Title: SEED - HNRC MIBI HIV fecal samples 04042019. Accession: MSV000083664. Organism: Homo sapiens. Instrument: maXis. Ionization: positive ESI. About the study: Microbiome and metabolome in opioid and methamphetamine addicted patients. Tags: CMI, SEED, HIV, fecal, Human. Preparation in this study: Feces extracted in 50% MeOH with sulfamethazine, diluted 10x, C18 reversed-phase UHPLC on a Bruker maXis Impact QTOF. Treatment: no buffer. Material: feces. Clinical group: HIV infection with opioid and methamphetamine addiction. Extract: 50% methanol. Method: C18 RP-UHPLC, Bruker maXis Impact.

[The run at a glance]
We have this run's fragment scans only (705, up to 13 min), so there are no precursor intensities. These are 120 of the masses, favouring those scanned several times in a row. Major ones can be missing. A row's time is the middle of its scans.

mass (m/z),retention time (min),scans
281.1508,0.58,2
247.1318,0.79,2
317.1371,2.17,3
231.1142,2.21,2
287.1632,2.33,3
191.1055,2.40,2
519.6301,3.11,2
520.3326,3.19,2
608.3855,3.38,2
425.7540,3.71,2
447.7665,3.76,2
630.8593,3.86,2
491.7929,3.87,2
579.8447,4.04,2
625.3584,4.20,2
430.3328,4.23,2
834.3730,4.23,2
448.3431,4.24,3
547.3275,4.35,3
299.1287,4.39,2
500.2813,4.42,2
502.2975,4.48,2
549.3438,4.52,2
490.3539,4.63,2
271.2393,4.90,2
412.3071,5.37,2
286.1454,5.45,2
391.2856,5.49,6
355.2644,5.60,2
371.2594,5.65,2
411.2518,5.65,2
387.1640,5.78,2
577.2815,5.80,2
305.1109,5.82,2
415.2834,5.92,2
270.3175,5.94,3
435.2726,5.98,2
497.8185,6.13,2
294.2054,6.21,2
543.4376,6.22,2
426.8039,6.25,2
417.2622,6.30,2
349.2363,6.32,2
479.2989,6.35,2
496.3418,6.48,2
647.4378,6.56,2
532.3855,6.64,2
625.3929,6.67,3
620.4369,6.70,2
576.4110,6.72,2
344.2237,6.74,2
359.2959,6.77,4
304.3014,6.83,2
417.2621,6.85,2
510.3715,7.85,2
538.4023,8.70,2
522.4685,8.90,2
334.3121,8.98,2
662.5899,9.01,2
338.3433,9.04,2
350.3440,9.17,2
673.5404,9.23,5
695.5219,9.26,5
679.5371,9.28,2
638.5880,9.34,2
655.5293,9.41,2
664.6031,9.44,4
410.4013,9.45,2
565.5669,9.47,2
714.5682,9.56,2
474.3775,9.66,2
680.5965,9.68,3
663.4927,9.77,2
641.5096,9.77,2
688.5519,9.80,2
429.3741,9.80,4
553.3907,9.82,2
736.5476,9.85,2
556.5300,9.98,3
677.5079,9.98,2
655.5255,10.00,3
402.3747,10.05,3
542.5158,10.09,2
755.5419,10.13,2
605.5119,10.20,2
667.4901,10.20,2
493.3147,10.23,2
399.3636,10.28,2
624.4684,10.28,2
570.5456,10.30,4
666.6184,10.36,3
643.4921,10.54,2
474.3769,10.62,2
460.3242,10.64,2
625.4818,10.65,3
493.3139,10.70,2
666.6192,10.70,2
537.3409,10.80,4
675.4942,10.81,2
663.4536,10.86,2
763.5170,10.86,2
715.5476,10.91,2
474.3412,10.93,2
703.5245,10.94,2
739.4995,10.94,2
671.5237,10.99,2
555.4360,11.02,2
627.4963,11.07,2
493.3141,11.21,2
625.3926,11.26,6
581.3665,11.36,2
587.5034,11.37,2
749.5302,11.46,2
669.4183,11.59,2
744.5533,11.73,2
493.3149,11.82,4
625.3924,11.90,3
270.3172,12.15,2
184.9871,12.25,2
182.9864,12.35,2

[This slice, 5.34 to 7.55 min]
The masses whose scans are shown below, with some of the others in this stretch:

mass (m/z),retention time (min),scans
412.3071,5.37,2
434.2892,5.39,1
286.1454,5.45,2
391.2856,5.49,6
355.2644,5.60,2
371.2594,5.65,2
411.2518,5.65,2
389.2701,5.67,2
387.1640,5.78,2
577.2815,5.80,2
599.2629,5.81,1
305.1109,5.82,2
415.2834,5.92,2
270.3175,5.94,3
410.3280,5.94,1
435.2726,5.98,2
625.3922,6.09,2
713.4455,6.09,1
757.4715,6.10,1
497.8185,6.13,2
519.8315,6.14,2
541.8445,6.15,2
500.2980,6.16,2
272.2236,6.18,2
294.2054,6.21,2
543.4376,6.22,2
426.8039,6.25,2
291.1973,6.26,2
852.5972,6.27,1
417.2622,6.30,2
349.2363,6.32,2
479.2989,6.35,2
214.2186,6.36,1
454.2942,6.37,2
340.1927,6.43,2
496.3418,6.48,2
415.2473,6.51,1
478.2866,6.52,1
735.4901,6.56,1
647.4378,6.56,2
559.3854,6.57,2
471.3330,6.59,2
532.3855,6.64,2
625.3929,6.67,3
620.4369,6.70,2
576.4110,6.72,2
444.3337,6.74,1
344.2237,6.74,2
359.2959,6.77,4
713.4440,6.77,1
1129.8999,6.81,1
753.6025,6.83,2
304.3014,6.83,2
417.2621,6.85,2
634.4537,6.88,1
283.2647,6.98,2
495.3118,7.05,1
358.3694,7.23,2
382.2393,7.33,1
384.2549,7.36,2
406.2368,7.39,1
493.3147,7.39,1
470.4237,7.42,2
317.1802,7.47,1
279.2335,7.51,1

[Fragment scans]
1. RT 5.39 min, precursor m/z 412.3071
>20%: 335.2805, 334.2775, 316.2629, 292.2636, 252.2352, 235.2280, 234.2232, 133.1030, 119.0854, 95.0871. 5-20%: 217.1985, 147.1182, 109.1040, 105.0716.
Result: Ion formula probably C23H42NO5+. Confidence 0.89.
Peak assignments: 334.2775: C21H36NO2+ loss of C2H6O3; 252.2352: C16H30NO+; 234.2232: C16H28N+; 217.1985: C16H25+; 147.1182: C11H15+; 133.1030: C10H13+; 119.0854: C9H11+; 105.0716: C8H9+; 95.0871: C7H11+

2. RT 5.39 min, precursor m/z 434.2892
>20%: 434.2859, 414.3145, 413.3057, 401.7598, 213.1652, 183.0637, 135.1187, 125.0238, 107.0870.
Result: Ion formula probably C23H41NNaO5+. Another ion of the same compound would help confirm this. Confidence 0.87.
Peak assignments: 213.1652: C16H21+; 183.0637: C7H12NaO4+; 135.1187: C10H15+; 125.0238: C6H5O3+; 107.0870: C8H11+

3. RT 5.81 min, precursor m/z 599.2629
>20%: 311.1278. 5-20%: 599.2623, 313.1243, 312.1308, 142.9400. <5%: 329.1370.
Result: Ranked ion formulas (unconfirmed): C31H44KO9+, score 0.10.

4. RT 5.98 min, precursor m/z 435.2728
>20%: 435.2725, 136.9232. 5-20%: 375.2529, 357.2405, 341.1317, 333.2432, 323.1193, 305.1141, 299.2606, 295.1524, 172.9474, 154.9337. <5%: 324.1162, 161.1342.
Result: Losses from the precursor: C2H4O2 to 375.2529. Low-mass fragments fit 161.1342 C12H17+.

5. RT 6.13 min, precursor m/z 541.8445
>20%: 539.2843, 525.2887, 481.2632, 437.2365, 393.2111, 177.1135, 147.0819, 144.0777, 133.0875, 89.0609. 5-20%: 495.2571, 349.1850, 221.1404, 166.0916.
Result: Low-mass fragments fit 89.0609 C4H9O2+. Commonly read as 89.0609 (polyethylene glycol unit), though other structures fit.

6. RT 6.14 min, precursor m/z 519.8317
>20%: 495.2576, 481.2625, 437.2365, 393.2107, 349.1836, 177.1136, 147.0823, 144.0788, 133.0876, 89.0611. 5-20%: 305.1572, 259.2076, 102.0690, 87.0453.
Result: Low-mass fragments fit 89.0611 C4H9O2+, 87.0453 C4H7O2+. Commonly read as 89.0611 (polyethylene glycol unit), though other structures fit.

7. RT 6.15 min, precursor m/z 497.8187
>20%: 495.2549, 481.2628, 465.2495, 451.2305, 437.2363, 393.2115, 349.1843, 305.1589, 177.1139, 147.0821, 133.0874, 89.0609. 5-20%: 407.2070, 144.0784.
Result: Low-mass fragments fit 89.0609 C4H9O2+. Commonly read as 89.0609 (polyethylene glycol unit), though other structures fit.

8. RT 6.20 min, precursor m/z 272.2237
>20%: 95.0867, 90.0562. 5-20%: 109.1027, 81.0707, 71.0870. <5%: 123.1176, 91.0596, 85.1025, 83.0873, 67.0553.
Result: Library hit: CCCCCCCCCCCC(=O)NC(C)C(=O)O; C15H29NO3; [M+H]+. Alternative with the same formula: N-Dodecanoyl-N-methylglycine.
Peak assignments: 123.1176: C9H15+; 109.1027: C8H13+; 95.0867: C7H11+; 90.0562: C3H8NO2+; 85.1025: C6H13+; 83.0873: C6H11+; 81.0707: C6H9+

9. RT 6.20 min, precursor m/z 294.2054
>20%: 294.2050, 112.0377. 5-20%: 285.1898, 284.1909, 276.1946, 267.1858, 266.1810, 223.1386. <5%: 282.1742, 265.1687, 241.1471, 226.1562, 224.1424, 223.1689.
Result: Elutes with scan 8, and together they fit one molecule, C15H29NO3, as [M+H]+ there and [M+Na]+ here. Going by this scan only: Likely N-Dodecanoyl-N-methylglycine, CCCCCCCCCCCC(=O)N(C)CC(=O)O or a close isomer (C15H29NO3, [M+Na]+).

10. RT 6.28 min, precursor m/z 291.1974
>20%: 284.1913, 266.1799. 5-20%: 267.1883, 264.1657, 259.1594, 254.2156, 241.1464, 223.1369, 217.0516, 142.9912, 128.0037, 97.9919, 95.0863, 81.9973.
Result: Losses from the precursor: C5H8 to 223.1369. Low-mass fragments fit 95.0863 C7H11+.

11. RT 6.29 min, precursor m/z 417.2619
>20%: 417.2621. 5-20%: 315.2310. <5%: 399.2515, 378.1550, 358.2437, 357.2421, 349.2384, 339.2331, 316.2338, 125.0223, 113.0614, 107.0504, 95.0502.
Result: Ranked ion formulas (unconfirmed): C23H38NaO5+, score 0.21. Losses from the precursor: C2H4O2 to 357.2421.

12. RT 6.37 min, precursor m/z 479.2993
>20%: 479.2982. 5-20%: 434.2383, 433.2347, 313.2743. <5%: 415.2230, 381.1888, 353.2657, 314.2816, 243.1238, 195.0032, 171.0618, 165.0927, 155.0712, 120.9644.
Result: The ion is C25H44NaO7+. Another ion of the same compound would help confirm this.

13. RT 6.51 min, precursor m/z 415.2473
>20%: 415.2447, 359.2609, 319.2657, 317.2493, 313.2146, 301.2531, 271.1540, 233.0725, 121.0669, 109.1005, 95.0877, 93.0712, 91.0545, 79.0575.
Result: Low-mass fragments fit 121.0669 C8H9O+, 95.0877 C7H11+, 93.0712 C7H9+.

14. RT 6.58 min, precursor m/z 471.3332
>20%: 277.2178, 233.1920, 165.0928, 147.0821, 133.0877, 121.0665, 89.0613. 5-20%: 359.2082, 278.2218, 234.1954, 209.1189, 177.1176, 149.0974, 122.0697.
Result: Tentatively CC(C)(C)CC(C)(C)c1ccc(OCCOCCOCCOCCOCCOCCO)cc1 (C26H46O7, [M+H]+). Confidence 0.64. Likely class: Benzene and substituted derivatives.
Peak assignments: 359.2082: C18H31O7+; 277.2178: C18H29O2+; 233.1920: C16H25O+; 209.1189: C12H17O3+; 165.0928: C10H13O2+; 149.0974: C10H13O+; 147.0821: C10H11O+; 121.0665: C8H9O+
Chance of each structure for C26H46O7 [M+H]+: 64% CC(C)(C)CC(C)(C)c1ccc(OCCOCCOCCOCCOCCOCCO)cc1; 36% something else

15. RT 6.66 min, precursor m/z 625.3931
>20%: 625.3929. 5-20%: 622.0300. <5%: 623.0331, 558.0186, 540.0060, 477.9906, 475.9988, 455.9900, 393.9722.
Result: The ion is C32H58NaO10+. Another ion of the same compound would help confirm this.

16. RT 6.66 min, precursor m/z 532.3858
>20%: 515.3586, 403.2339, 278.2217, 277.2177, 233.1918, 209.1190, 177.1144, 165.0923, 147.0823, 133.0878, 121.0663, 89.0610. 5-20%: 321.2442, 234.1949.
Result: [M+NH4]+ of C28H50O8, probably CC(C)(C)CC(C)(C)c1ccc(OCCOCCOCCOCCOCCOCCOCCO)cc1. Confidence 0.76.
Peak assignments: 515.3586: C28H51O8+ loss of NH3; 403.2339: C20H35O8+; 277.2177: C18H29O2+; 233.1918: C16H25O+; 209.1190: C12H17O3+; 165.0923: C10H13O2+; 147.0823: C10H11O+; 121.0663: C8H9O+
Chance of each structure for C28H50O8 [M+NH4]+: 76% CC(C)(C)CC(C)(C)c1ccc(OCCOCCOCCOCCOCCOCCOCCO)cc1; 24% something else

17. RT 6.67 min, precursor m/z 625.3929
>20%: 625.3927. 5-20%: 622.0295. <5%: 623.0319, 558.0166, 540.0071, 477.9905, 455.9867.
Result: The ion is C32H58NaO10+. Another ion of the same compound would help confirm this.

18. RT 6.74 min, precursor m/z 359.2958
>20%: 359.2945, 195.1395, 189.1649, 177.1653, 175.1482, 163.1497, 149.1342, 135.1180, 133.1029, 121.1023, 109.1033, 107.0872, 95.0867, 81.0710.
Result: Putatively Lithocholic acid (C24H40O3, [M+H-H2O]+): C12CCC3CC(O)CCC3(C)C1CCC1(C)C(C(C)CCC(=O)O)CCC21.
Peak assignments: 359.2945: C24H39O2+ precursor; 195.1395: C12H19O2+; 189.1649: C14H21+; 177.1653: C13H21+; 163.1497: C12H19+; 149.1342: C11H17+; 135.1180: C10H15+; 133.1029: C10H13+; 121.1023: C9H13+; 109.1033: C8H13+; 107.0872: C8H11+; 95.0867: C7H11+; 81.0710: C6H9+

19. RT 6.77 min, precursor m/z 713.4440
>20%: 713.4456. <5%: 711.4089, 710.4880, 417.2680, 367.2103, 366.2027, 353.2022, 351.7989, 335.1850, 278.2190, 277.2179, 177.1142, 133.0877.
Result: Ion formula probably C36H66NaO12+. A better scan would help confirm this. Confidence 0.57.
Peak assignments: 713.4456: C36H66NaO12+ precursor; 417.2680: C23H38NaO5+; 177.1142: C8H17O4+; 133.0877: C6H13O3+
Chance of each structure for C36H66O12 [M+Na]+: 30% Octoxynol-11, CC(C)(C)CC(C)(C)c1ccc(OCCOCCOCCOCCOCCOCCOCCOCCOCCOCCOCCO)cc1; 70% something else

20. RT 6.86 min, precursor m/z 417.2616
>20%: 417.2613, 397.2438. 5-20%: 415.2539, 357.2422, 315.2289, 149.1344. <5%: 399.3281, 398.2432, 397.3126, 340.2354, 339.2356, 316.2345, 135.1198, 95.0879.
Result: Losses from the precursor: C2H4O2 to 357.2422. Low-mass fragments fit 149.1344 C11H17+.

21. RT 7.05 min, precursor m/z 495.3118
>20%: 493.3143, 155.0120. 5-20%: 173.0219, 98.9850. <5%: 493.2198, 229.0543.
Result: Ion formula probably C24H48O8P+. A better scan would help confirm this. Much of the strong signal is not assigned to this ion.

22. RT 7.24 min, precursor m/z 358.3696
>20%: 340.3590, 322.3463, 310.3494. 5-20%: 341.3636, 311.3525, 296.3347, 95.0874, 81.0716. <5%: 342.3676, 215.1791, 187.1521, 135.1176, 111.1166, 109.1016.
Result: C22H48NO2+; most likely C22H47NO2 as [M+H]+. No structure assigned. Confidence 0.98.
Peak assignments: 340.3590: C22H46NO+ loss of H2O; 310.3494: C21H44N+ loss of CH4O2; 296.3347: C20H42N+ loss of C2H6O2; 135.1176: C10H15+; 111.1166: C8H15+; 109.1016: C8H13+; 95.0874: C7H11+; 81.0716: C6H9+

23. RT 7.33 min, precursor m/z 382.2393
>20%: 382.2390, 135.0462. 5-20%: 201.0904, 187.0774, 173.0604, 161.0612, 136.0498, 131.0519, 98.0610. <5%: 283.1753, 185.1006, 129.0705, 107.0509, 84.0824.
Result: Tentatively O=C(C=CC=CCCCCCCC=Cc1ccc2c(c1)OCO2)N1CCCC1 or a related isomer (C24H31NO3, [M+H]+). Confidence 0.60. Likely class: Benzodioxoles.
Peak assignments: 382.2390: C24H32NO3+ precursor; 187.0774: C12H11O2+; 173.0604: C11H9O2+; 161.0612: C10H9O2+; 135.0462: C8H7O2+; 129.0705: C10H9+; 107.0509: C7H7O+; 98.0610: C5H8NO+; 84.0824: C5H10N+

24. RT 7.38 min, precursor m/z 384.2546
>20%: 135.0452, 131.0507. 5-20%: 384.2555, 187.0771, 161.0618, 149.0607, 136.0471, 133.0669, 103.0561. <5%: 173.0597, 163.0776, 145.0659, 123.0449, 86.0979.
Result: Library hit: guineensine; C24H33NO3; [M+H]+; CC(C)CNC(=O)C=CC=CCCCCCCC=Cc1ccc2c(c1)OCO2. Branching and double-bond position are not determined by this spectrum.
Peak assignments: 384.2555: C24H34NO3+ precursor; 187.0771: C12H11O2+; 163.0776: C10H11O2+; 161.0618: C10H9O2+; 149.0607: C9H9O2+; 145.0659: C10H9O+; 135.0452: C8H7O2+; 133.0669: C9H9O+; 131.0507: C9H7O+; 123.0449: C7H7O2+; 103.0561: C8H7+; 86.0979: C5H12N+

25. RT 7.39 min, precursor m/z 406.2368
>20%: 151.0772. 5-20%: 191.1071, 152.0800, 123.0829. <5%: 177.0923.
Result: Appears at about the same time as scan 24, and the two masses fit one molecule, C24H33NO3, as [M+H]+ there and [M+Na]+ here. Likely guineensine, CC(C)CNC(=O)C=CC=CCCCCCCC=Cc1ccc2c(c1)OCO2 or a close isomer (C24H33NO3, [M+Na]+). Confidence 0.79. Likely class: Benzodioxoles. Another ion of the same compound would help confirm this.
Peak assignments: 151.0772: C9H11O2+; 123.0829: C8H11O+

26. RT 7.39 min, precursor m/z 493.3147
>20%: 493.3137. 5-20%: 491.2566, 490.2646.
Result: The ion is C26H46NaO7+. Another ion of the same compound would help confirm this.

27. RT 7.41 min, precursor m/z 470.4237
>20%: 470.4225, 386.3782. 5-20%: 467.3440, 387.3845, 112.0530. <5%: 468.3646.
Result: Ion formula probably C28H56NO4+. A better scan would help confirm this. Confidence 0.67.

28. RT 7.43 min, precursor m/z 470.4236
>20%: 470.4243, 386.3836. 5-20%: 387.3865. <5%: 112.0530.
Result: Ion formula probably C28H56NO4+. A better scan would help confirm this. Confidence 0.69.
Peak assignments: 470.4243: C28H56NO4+ precursor; 386.3836: C27H48N+

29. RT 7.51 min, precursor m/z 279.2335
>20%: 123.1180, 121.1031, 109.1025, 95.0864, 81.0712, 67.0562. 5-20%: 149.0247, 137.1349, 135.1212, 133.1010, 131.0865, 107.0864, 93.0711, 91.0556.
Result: Likely the lipid FA 18:3 (C18H30O2, [M+H]+). Confidence 0.81.
Peak assignments: 137.1349: C10H17+; 131.0865: C10H11+; 123.1180: C9H15+; 121.1031: C9H13+; 109.1025: C8H13+; 107.0864: C8H11+; 95.0864: C7H11+; 93.0711: C7H9+; 91.0556: C7H7+; 81.0712: C6H9+

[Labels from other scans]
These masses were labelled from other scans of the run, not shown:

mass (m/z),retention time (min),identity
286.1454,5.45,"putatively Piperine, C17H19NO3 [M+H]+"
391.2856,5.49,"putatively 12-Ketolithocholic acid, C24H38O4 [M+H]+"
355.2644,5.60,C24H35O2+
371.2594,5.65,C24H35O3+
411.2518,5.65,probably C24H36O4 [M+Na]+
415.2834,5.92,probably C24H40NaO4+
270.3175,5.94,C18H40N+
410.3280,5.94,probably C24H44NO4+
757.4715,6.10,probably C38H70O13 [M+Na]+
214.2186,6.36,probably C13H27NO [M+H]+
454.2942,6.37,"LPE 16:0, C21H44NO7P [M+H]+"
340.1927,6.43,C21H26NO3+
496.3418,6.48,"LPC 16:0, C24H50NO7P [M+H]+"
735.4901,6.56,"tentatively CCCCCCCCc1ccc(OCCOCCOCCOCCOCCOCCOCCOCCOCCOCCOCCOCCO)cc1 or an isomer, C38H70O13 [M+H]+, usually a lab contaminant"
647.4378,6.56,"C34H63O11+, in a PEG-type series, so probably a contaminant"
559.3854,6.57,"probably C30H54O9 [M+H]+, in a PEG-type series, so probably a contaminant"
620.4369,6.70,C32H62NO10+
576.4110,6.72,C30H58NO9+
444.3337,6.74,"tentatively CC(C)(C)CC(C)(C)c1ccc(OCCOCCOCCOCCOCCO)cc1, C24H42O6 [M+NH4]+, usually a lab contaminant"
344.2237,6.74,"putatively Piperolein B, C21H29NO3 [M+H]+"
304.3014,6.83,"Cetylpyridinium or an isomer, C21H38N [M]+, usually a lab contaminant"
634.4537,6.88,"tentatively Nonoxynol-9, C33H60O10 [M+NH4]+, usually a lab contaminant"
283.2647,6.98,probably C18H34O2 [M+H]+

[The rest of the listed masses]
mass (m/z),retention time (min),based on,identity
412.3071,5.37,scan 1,tentatively C23H42NO5+
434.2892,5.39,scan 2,tentatively C23H41NNaO5+
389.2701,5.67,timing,probably [M+H]+ of the molecule that gives 411.2518 (C24H36O4)
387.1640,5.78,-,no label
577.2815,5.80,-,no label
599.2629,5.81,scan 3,no label
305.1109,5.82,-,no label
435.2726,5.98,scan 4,no label
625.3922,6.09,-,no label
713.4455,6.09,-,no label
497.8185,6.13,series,"likely an ethoxylated polymer, one of a series 44.026 Da apart in neutral mass"
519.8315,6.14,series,"likely an ethoxylated polymer, one of a series 44.026 Da apart in neutral mass"
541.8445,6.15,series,"likely an ethoxylated polymer, one of a series 44.026 Da apart in neutral mass"
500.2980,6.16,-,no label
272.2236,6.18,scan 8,"putatively CCCCCCCCCCCC(=O)NC(C)C(=O)O or an isomer, C15H29NO3 [M+H]+"
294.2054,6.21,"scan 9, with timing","likely N-Dodecanoyl-N-methylglycine or an isomer, C15H29NO3 [M+Na]+, usually a lab contaminant, though it may just be [M+Na]+ of the molecule that gives 272.2236 (putatively CCCCCCCCCCCC(=O)NC(C)C(=O)O or an isomer)"
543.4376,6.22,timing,probably [2M+H]+ of the molecule that gives 272.2236 (putatively CCCCCCCCCCCC(=O)NC(C)C(=O)O or an isomer)
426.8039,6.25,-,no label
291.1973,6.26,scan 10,no label
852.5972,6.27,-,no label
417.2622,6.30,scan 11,no label
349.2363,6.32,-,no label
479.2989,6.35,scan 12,probably C25H44NaO7+
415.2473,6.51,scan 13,no label
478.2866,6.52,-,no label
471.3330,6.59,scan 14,"tentatively CC(C)(C)CC(C)(C)c1ccc(OCCOCCOCCOCCOCCOCCO)cc1, C26H46O7 [M+H]+, usually a lab contaminant"
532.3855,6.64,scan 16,"likely CC(C)(C)CC(C)(C)c1ccc(OCCOCCOCCOCCOCCOCCOCCO)cc1, C28H50O8 [M+NH4]+, usually a lab contaminant"
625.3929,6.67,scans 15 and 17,probably C32H58NaO10+
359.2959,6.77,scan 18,"putatively Lithocholic acid, C24H40O3 [M+H-H2O]+"
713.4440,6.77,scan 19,tentatively C36H66NaO12+
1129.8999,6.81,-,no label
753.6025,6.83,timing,probably [2M+H]+ of the molecule that gives 359.2959 (putatively Lithocholic acid)
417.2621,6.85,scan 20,no label
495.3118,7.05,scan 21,tentatively C24H48O8P+ (the spectrum may be mixed)
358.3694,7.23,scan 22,probably C22H47NO2 [M+H]+
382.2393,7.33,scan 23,"tentatively O=C(C=CC=CCCCCCCC=Cc1ccc2c(c1)OCO2)N1CCCC1 or an isomer, C24H31NO3 [M+H]+"
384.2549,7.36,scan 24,"putatively guineensine or an isomer, C24H33NO3 [M+H]+"
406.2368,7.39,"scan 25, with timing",probably [M+Na]+ of the molecule that gives 384.2549 (putatively guineensine or an isomer)
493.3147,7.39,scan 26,probably C26H46NaO7+
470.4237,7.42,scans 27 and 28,tentatively C28H56NO4+
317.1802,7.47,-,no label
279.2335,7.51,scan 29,"likely FA 18:3, C18H30O2 [M+H]+"

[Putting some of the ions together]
- At 5.65 min, 2 masses probably come from one molecule, C24H36O4: 411.2518 [M+Na]+ and 389.2701 [M+H]+.
- At 6.18 min, 2 masses probably come from one molecule, putatively CCCCCCCCCCCC(=O)NC(C)C(=O)O or an isomer (C15H29NO3): 272.2236 [M+H]+ and 543.4376 [2M+H]+.
- At 6.77 min, 2 masses probably come from one molecule, putatively Lithocholic acid (C24H40O3): 359.2959 [M+H-H2O]+ and 753.6025 [2M+H]+.
- At 7.36 min, 2 masses probably come from one molecule, putatively guineensine or an isomer (C24H33NO3): 384.2549 [M+H]+ and 406.2368 [M+Na]+.